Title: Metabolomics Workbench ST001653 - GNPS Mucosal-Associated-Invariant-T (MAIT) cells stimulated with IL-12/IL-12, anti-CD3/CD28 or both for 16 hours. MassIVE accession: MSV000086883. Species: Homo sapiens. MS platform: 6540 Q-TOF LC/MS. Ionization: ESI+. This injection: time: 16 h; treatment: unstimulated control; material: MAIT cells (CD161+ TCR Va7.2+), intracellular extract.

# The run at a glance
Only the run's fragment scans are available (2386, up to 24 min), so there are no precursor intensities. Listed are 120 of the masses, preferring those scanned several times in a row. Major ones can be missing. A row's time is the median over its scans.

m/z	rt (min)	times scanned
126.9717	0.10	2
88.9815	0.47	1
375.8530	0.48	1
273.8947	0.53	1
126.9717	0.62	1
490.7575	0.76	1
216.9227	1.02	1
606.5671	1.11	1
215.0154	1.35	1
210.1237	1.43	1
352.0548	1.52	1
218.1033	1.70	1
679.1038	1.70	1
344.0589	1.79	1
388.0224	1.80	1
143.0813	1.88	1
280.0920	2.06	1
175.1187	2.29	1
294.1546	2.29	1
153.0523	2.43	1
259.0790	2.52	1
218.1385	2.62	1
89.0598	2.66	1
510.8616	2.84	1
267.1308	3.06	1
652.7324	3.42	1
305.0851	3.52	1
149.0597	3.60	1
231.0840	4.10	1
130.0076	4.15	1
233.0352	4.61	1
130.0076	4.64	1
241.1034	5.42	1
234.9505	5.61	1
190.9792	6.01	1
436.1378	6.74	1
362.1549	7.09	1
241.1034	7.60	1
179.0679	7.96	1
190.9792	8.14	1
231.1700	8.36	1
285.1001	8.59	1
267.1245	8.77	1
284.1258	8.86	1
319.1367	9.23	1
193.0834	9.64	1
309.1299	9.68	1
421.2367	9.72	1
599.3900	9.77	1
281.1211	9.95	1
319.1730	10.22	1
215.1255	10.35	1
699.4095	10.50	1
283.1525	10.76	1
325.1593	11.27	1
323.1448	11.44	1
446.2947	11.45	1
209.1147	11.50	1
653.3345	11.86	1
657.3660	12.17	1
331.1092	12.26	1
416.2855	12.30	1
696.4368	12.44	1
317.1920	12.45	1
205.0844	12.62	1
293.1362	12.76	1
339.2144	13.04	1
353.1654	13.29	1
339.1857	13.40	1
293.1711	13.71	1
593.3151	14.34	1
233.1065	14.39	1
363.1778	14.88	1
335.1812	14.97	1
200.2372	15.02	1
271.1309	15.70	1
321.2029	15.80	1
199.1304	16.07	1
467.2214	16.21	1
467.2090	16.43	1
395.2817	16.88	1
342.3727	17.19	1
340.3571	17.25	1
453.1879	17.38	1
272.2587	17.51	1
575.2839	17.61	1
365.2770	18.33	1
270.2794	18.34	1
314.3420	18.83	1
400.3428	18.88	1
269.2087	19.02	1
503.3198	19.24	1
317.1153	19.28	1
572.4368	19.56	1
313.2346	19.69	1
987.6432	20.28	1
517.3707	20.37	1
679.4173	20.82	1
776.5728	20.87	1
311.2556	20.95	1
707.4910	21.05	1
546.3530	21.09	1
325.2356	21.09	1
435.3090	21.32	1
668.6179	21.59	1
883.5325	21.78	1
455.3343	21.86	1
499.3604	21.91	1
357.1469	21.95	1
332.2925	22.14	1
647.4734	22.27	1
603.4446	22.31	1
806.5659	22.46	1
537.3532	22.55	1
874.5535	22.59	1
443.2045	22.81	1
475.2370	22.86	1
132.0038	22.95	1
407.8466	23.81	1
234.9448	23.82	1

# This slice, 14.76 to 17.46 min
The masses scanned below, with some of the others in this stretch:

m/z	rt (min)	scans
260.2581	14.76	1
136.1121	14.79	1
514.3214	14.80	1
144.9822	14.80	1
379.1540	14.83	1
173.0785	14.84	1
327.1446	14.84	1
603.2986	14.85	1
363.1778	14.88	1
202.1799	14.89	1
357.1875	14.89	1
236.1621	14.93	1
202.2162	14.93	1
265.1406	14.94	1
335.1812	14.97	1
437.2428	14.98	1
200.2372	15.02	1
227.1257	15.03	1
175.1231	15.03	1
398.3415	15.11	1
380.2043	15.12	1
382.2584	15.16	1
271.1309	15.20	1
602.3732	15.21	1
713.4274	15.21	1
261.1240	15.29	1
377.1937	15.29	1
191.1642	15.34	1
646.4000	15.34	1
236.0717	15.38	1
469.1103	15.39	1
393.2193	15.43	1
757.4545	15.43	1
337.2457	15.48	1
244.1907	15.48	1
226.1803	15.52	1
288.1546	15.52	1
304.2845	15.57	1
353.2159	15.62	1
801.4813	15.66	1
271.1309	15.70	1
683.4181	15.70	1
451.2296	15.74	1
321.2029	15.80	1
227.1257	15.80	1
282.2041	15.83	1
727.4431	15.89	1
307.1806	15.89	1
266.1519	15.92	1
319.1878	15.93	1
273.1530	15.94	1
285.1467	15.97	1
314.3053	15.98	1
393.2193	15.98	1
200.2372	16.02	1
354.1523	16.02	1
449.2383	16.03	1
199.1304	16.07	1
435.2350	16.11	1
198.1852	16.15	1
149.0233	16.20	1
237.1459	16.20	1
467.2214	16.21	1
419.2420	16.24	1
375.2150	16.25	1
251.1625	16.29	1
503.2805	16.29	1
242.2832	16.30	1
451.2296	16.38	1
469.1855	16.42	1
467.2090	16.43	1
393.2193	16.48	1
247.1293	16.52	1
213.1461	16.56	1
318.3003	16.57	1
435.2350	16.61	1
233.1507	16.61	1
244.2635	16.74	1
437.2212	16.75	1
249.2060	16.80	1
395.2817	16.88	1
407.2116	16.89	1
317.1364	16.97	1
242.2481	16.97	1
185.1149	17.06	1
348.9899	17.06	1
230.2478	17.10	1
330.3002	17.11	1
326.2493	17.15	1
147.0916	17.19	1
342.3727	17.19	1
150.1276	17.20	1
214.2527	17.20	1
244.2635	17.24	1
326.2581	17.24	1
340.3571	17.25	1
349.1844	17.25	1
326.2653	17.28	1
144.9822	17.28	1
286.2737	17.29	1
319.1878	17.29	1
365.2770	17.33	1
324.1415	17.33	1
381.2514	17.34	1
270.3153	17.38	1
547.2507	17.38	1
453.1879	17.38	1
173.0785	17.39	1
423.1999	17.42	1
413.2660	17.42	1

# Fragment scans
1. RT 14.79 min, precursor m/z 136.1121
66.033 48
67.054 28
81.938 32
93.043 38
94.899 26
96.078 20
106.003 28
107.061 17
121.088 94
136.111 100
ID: Assigned ions: 67.054 C5H7+, 66.033 C4H4N+. Ion formula C9H14N+; adduct and structure open. Confidence 0.96.

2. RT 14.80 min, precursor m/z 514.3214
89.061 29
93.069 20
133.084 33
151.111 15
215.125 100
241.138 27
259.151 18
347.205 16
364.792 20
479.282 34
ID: Best ion formula, uncertain: C23H48NO11+. This scan alone may not settle the call. Much of the strong signal is not assigned to this ion.

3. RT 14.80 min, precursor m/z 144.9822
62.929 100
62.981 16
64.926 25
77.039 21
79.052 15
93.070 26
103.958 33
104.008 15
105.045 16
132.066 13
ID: Likely inorganic or metal-containing ion. Confidence 0.80.

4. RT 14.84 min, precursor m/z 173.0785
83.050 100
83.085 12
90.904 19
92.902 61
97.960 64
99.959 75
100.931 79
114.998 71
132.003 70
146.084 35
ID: No confident formula. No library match.

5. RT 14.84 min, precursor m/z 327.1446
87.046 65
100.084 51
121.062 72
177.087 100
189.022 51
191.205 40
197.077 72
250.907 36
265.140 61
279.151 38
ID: No confident formula. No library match.

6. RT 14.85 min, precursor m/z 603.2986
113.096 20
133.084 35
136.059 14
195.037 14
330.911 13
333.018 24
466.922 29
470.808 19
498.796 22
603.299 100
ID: No confident formula. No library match.

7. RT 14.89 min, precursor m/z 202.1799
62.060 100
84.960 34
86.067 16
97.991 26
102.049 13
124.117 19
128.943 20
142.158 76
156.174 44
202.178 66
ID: Precursor loses CH2O2 to 156.174, C2H4O2 to 142.158. By mass alone: 156.174 C10H22N+, 142.158 C9H20N+, 62.060 C2H8NO+. Ranked ion formulas (unconfirmed): C11H24NO2+, score 0.47. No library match.

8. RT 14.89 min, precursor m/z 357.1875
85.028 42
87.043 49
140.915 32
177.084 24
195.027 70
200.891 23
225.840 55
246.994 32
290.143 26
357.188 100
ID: By mass alone: 87.043 C4H7O2+, 85.028 C4H5O2+. No confident formula. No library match.

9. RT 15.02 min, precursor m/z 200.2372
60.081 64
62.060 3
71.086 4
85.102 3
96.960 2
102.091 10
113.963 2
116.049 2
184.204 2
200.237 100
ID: Assigned ions: 85.102 C6H13+, 71.086 C5H11+, 60.081 C3H10N+. Likely formula C13H30N ([M]+, ion C13H30N+). Confidence 0.97. Likely class: Organonitrogen compounds.
Candidates for C13H30N [M]+, with the chance of each:
  0.46 decyltrimethylammonium ion, CCCCCCCCCC[N+](C)(C)C
  0.54 other

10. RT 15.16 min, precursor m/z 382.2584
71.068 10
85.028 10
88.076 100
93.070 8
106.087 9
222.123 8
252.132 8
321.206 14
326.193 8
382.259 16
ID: Assigned ions: 321.206 C19H29O4+, 88.076 C4H10NO+, 85.028 C4H5O2+. Ion formula C21H36NO5+; adduct and structure open. Confidence 0.94.

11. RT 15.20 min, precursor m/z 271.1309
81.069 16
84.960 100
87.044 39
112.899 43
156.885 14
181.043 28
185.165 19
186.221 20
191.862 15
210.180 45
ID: By mass alone: 87.044 C4H7O2+, 81.069 C6H9+. No confident formula. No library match.

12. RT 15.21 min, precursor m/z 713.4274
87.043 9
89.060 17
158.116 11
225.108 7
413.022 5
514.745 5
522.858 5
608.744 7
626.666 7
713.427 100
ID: By mass alone: 89.060 C4H9O2+, 87.043 C4H7O2+. Commonly read as 89.060 (polyethylene glycol unit), though other structures fit. No confident formula. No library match.

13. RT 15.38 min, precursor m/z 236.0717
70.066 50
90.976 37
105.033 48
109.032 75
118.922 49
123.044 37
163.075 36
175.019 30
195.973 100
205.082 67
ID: By mass alone: 70.066 C4H8N+. Commonly read as 70.066 (proline immonium), though other structures fit. No confident formula. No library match.

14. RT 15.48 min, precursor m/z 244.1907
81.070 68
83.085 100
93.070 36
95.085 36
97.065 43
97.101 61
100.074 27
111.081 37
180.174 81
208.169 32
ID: Fragments: 180.174 C12H22N+, 83.085 C6H11+, 81.070 C6H9+. Likely formula C13H25NO3 ([M+H]+, ion C13H26NO3+). Confidence 0.94. Likely class: Fatty Acyls.
Candidates for C13H25NO3 [M+H]+, with the chance of each:
  0.17 13-amino-13-oxotridecanoic acid, NC(=O)CCCCCCCCCCCC(=O)O (in silico)
  0.83 other

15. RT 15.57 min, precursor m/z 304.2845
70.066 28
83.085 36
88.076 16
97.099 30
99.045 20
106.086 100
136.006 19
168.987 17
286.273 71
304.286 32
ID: Peaks explained: 286.273 C17H36NO2+, 106.086 C4H12NO2+, 83.085 C6H11+, 70.066 C4H8N+. Ion formula C17H38NO3+; adduct and structure open. Confidence 0.94.

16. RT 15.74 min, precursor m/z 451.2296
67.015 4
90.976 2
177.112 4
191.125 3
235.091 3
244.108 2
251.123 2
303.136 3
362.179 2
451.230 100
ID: No confident formula. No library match.

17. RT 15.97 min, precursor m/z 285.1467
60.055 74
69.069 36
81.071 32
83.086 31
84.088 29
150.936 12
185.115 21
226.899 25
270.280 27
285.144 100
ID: By mass alone: 83.086 C6H11+, 69.069 C5H9+. No confident formula. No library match.

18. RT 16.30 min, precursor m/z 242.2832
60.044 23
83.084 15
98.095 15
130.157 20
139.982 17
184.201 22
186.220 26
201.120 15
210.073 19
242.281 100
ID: Precursor loses C4H8 to 186.220. No confident formula. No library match.

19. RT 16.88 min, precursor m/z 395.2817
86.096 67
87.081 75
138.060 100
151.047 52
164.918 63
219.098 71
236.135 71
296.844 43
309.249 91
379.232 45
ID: By mass alone: 87.081 C5H11O+, 86.096 C5H12N+. Commonly read as 86.096 (leucine or isoleucine immonium), though other structures fit. No confident formula. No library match.

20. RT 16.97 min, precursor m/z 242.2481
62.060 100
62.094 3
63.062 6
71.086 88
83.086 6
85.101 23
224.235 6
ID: Peaks explained: 85.101 C6H13+, 83.086 C6H11+, 71.086 C5H11+, 62.060 C2H8NO+. Ion formula C15H32NO+; adduct and structure open. Confidence 0.98.
Candidates for C15H31NO [M+H]+, with the chance of each:
  0.13 2-(tridec-1-enylamino)ethanol, CCCCCCCCCCCC=CNCCO
  0.87 other

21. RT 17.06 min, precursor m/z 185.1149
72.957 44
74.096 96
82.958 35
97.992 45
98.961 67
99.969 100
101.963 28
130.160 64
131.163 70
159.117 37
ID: By mass alone: 74.096 C4H12N+. No confident formula. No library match.

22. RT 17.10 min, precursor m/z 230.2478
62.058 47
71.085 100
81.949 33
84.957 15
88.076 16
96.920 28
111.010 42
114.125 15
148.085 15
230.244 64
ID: By mass alone: 88.076 C4H10NO+, 71.085 C5H11+. No confident formula. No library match.

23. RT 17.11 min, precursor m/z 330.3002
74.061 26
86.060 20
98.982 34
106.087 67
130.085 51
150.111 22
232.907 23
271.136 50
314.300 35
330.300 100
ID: Fragment formulas: 106.087 C4H12NO2+, 86.060 C4H8NO+. Ion formula C19H40NO3+; adduct and structure open.

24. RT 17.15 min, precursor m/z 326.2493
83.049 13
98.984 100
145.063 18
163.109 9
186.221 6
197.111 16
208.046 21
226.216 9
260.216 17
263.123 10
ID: Best ion formula, uncertain: C22H32NO+. May be an in-source fragment. Much of the strong signal is not assigned to this ion.

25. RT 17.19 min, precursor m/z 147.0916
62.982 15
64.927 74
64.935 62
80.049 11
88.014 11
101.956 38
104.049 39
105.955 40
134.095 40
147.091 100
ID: Best ion formula, uncertain: C9H11N2+. This scan alone may not settle the call. Much of the strong signal is not assigned to this ion.

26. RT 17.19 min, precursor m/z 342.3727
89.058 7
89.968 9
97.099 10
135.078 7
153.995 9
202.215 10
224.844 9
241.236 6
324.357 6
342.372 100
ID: Best ion formula, uncertain: C22H48NO+.

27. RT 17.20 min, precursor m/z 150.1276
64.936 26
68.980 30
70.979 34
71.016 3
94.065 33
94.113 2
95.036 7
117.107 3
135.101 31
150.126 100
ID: Precursor loses C4H8 to 94.065. Best ion formula, uncertain: C10H16N+.

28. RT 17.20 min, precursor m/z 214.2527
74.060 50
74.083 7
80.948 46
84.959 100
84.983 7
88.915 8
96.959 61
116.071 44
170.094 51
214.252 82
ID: Ion formula C14H32N+; adduct and structure open. Much of the strong signal is not assigned to this ion.

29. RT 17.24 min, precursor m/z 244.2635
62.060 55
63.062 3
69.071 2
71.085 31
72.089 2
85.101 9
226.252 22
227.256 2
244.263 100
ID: Assigned ions: 226.252 C15H32N+, 85.101 C6H13+, 71.085 C5H11+, 62.060 C2H8NO+. Likely formula C15H33NO ([M+H]+, ion C15H34NO+). Confidence 0.90.
Candidates for C15H33NO [M+H]+, with the chance of each:
  0.14 2-(tridecan-2-ylamino)ethanol, CCCCCCCCCCCC(C)NCCO
  0.86 other

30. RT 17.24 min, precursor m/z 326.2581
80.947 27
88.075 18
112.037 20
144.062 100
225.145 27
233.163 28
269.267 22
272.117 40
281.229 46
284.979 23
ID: No confident formula. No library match.

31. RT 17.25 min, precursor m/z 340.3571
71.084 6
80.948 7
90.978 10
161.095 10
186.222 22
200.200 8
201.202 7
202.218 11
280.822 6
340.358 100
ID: Assigned product ions: 200.200 C12H26NO+, 186.222 C12H28N+. Best ion formula, uncertain: C22H46NO+.

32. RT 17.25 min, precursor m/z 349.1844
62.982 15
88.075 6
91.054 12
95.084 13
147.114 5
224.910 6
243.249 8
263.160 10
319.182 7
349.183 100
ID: By mass alone: 91.054 C7H7+, 88.075 C4H10NO+. Commonly read as 91.054 (benzyl or tropylium), though other structures fit. No confident formula. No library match.

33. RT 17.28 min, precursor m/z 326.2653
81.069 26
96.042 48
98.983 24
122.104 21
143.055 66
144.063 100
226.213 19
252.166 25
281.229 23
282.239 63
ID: By mass alone: 81.069 C6H9+. No confident formula. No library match.

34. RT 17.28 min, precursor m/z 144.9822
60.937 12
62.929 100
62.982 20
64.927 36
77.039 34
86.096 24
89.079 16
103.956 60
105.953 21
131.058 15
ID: Likely inorganic or metal-containing ion. Confidence 0.80.

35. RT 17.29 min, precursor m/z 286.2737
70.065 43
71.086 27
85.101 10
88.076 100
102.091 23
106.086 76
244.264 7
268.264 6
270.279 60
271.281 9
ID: Level 3: related to the [M+H]+ ion of Lauryldiethanolamine, CCCCCCCCCCCCN(CCO)CCO, with +C (+12.0000 Da). Ion C17H36NO2+, neutral C17H35NO2. The scaffold is a hypothesis.

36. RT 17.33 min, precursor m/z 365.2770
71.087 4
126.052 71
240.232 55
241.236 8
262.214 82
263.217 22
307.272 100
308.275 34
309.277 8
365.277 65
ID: Assigned ions: 307.272 C17H36N2NaO+, 262.214 C15H29NNaO+, 240.232 C15H30NO+, 126.052 C4H9NNaO2+. [M+Na]+ of C19H38N2O3: Lauramidopropyl betaine, CCCCCCCCCCCC(=O)NCCC[N+](C)(C)CC(=O)[O-], or an isomer much like it. Confidence 0.95. Likely class: Carboxylic acids and derivatives.

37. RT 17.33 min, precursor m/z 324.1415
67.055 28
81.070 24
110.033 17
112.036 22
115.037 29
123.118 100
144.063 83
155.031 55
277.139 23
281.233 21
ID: By mass alone: 123.118 C9H15+, 81.070 C6H9+, 67.055 C5H7+. No confident formula. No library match.

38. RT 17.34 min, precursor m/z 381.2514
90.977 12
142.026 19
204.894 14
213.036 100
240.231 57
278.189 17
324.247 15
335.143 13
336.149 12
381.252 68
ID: Appears at about the same time as scan 36, and the two masses fit one molecule, C19H38N2O3, as [M+Na]+ there and [M+K]+ here. Going by this scan only: No confident formula. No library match.

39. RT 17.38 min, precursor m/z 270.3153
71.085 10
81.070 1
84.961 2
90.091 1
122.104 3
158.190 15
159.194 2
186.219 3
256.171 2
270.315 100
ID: Fragments: 158.190 C10H24N+, 71.085 C5H11+. Ion formula C18H40N+; adduct and structure open. Confidence 1.00. Likely class: Organonitrogen compounds.

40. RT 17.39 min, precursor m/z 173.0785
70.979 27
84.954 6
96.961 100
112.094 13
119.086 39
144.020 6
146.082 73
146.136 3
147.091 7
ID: No confident formula. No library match.

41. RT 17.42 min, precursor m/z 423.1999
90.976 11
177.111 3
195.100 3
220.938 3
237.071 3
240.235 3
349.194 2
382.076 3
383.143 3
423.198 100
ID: No confident formula. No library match.

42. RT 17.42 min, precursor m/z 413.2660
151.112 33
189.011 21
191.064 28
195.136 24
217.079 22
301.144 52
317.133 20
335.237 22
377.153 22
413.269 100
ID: By mass alone: 151.112 C10H15O+. No confident formula. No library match.

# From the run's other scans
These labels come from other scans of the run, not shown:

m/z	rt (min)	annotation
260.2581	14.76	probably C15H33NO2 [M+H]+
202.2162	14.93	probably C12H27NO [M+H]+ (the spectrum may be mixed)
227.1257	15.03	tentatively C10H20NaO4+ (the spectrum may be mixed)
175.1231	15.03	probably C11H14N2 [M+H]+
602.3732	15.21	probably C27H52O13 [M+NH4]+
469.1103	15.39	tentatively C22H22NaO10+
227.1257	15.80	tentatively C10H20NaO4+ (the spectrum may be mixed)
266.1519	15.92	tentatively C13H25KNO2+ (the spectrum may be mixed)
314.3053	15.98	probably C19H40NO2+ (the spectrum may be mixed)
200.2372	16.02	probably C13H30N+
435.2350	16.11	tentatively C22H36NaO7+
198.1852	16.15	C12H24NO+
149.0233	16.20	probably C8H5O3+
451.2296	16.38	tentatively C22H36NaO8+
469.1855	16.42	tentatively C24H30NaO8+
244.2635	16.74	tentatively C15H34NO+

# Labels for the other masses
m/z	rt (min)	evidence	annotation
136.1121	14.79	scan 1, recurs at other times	C9H14N+ (perhaps background, or a peak's tail)
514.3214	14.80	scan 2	tentatively C23H48NO11+ (the spectrum may be mixed)
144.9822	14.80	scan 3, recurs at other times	probably an inorganic or metal-containing ion (perhaps background, or a peak's tail)
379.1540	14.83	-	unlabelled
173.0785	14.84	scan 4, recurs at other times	unlabelled (perhaps background, or a peak's tail)
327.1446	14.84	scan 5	unlabelled
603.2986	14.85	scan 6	unlabelled
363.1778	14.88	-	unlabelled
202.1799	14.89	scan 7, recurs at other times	unlabelled (perhaps background, or a peak's tail)
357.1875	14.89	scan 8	unlabelled
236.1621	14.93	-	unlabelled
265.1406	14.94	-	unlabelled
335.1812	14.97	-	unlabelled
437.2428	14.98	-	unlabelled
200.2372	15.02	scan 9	probably C13H30N [M]+
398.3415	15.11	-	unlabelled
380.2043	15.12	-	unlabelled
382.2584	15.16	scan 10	C21H36NO5+
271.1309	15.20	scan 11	unlabelled
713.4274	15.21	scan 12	unlabelled
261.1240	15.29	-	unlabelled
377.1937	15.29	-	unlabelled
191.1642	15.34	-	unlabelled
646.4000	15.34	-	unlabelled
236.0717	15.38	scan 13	unlabelled
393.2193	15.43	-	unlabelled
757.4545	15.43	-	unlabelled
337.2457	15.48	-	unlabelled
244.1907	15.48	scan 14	probably C13H25NO3 [M+H]+
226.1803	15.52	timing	probably [M+H-H2O]+ of the molecule that gives 244.1907 (C13H25NO3)
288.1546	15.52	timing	probably [M+2Na-H]+ of the molecule that gives 244.1907 (C13H25NO3)
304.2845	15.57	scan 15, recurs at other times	C17H38NO3+ (perhaps background, or a peak's tail)
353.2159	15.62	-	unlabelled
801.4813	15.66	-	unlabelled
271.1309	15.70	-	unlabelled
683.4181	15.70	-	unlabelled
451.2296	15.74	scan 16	unlabelled
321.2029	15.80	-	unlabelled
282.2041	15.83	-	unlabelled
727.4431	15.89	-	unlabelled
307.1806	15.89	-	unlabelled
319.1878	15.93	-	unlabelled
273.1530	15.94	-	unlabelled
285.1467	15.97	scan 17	unlabelled
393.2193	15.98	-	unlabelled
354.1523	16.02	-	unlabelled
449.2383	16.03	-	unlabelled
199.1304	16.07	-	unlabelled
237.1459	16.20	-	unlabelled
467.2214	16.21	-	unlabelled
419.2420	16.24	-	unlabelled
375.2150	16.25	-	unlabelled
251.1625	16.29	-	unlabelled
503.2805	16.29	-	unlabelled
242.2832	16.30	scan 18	unlabelled
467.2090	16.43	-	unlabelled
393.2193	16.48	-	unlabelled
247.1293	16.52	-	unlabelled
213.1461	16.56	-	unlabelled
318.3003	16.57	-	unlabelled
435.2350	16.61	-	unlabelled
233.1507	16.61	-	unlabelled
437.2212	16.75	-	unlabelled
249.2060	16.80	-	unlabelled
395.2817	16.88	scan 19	unlabelled
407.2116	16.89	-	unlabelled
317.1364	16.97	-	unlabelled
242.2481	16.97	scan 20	C15H32NO+
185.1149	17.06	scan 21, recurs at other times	unlabelled (perhaps background, or a peak's tail)
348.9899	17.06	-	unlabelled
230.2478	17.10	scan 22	unlabelled
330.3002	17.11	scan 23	probably C19H40NO3+
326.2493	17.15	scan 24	tentatively C22H32NO+ (the spectrum may be mixed)
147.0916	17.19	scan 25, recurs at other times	tentatively C9H11N2+ (the spectrum may be mixed) (perhaps background, or a peak's tail)
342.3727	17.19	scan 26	tentatively C22H48NO+
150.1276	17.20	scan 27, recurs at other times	tentatively C10H16N+ (perhaps background, or a peak's tail)
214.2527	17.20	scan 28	probably C14H32N+ (the spectrum may be mixed)
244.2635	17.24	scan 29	probably C15H33NO [M+H]+
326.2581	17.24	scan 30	unlabelled
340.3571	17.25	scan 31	tentatively C22H46NO+
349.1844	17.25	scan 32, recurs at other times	unlabelled (perhaps background, or a peak's tail)
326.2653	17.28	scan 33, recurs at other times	unlabelled (perhaps background, or a peak's tail)
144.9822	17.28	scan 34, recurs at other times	probably an inorganic or metal-containing ion (perhaps background, or a peak's tail)
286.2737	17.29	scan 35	probably C17H35NO2 [M+H]+
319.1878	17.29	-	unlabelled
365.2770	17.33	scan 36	Lauramidopropyl betaine or an isomer, C19H38N2O3 [M+Na]+, usually a lab contaminant
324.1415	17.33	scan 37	unlabelled
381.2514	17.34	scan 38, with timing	probably [M+K]+ of the molecule that gives 365.2770 (Lauramidopropyl betaine or an isomer), usually a lab contaminant
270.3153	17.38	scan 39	C18H40N+
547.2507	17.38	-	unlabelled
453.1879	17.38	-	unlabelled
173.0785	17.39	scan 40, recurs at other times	unlabelled (perhaps background, or a peak's tail)
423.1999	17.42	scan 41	unlabelled
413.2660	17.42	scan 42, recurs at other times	unlabelled (perhaps background, or a peak's tail)

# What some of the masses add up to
- At 15.48 min, 3 masses probably come from one molecule, C13H25NO3: 244.1907 [M+H]+, 226.1803 [M+H-H2O]+ and 288.1546 [M+2Na-H]+.
- At 17.33 min, 2 masses probably come from one molecule, Lauramidopropyl betaine or an isomer (C19H38N2O3), usually a lab contaminant: 365.2770 [M+Na]+ and 381.2514 [M+K]+.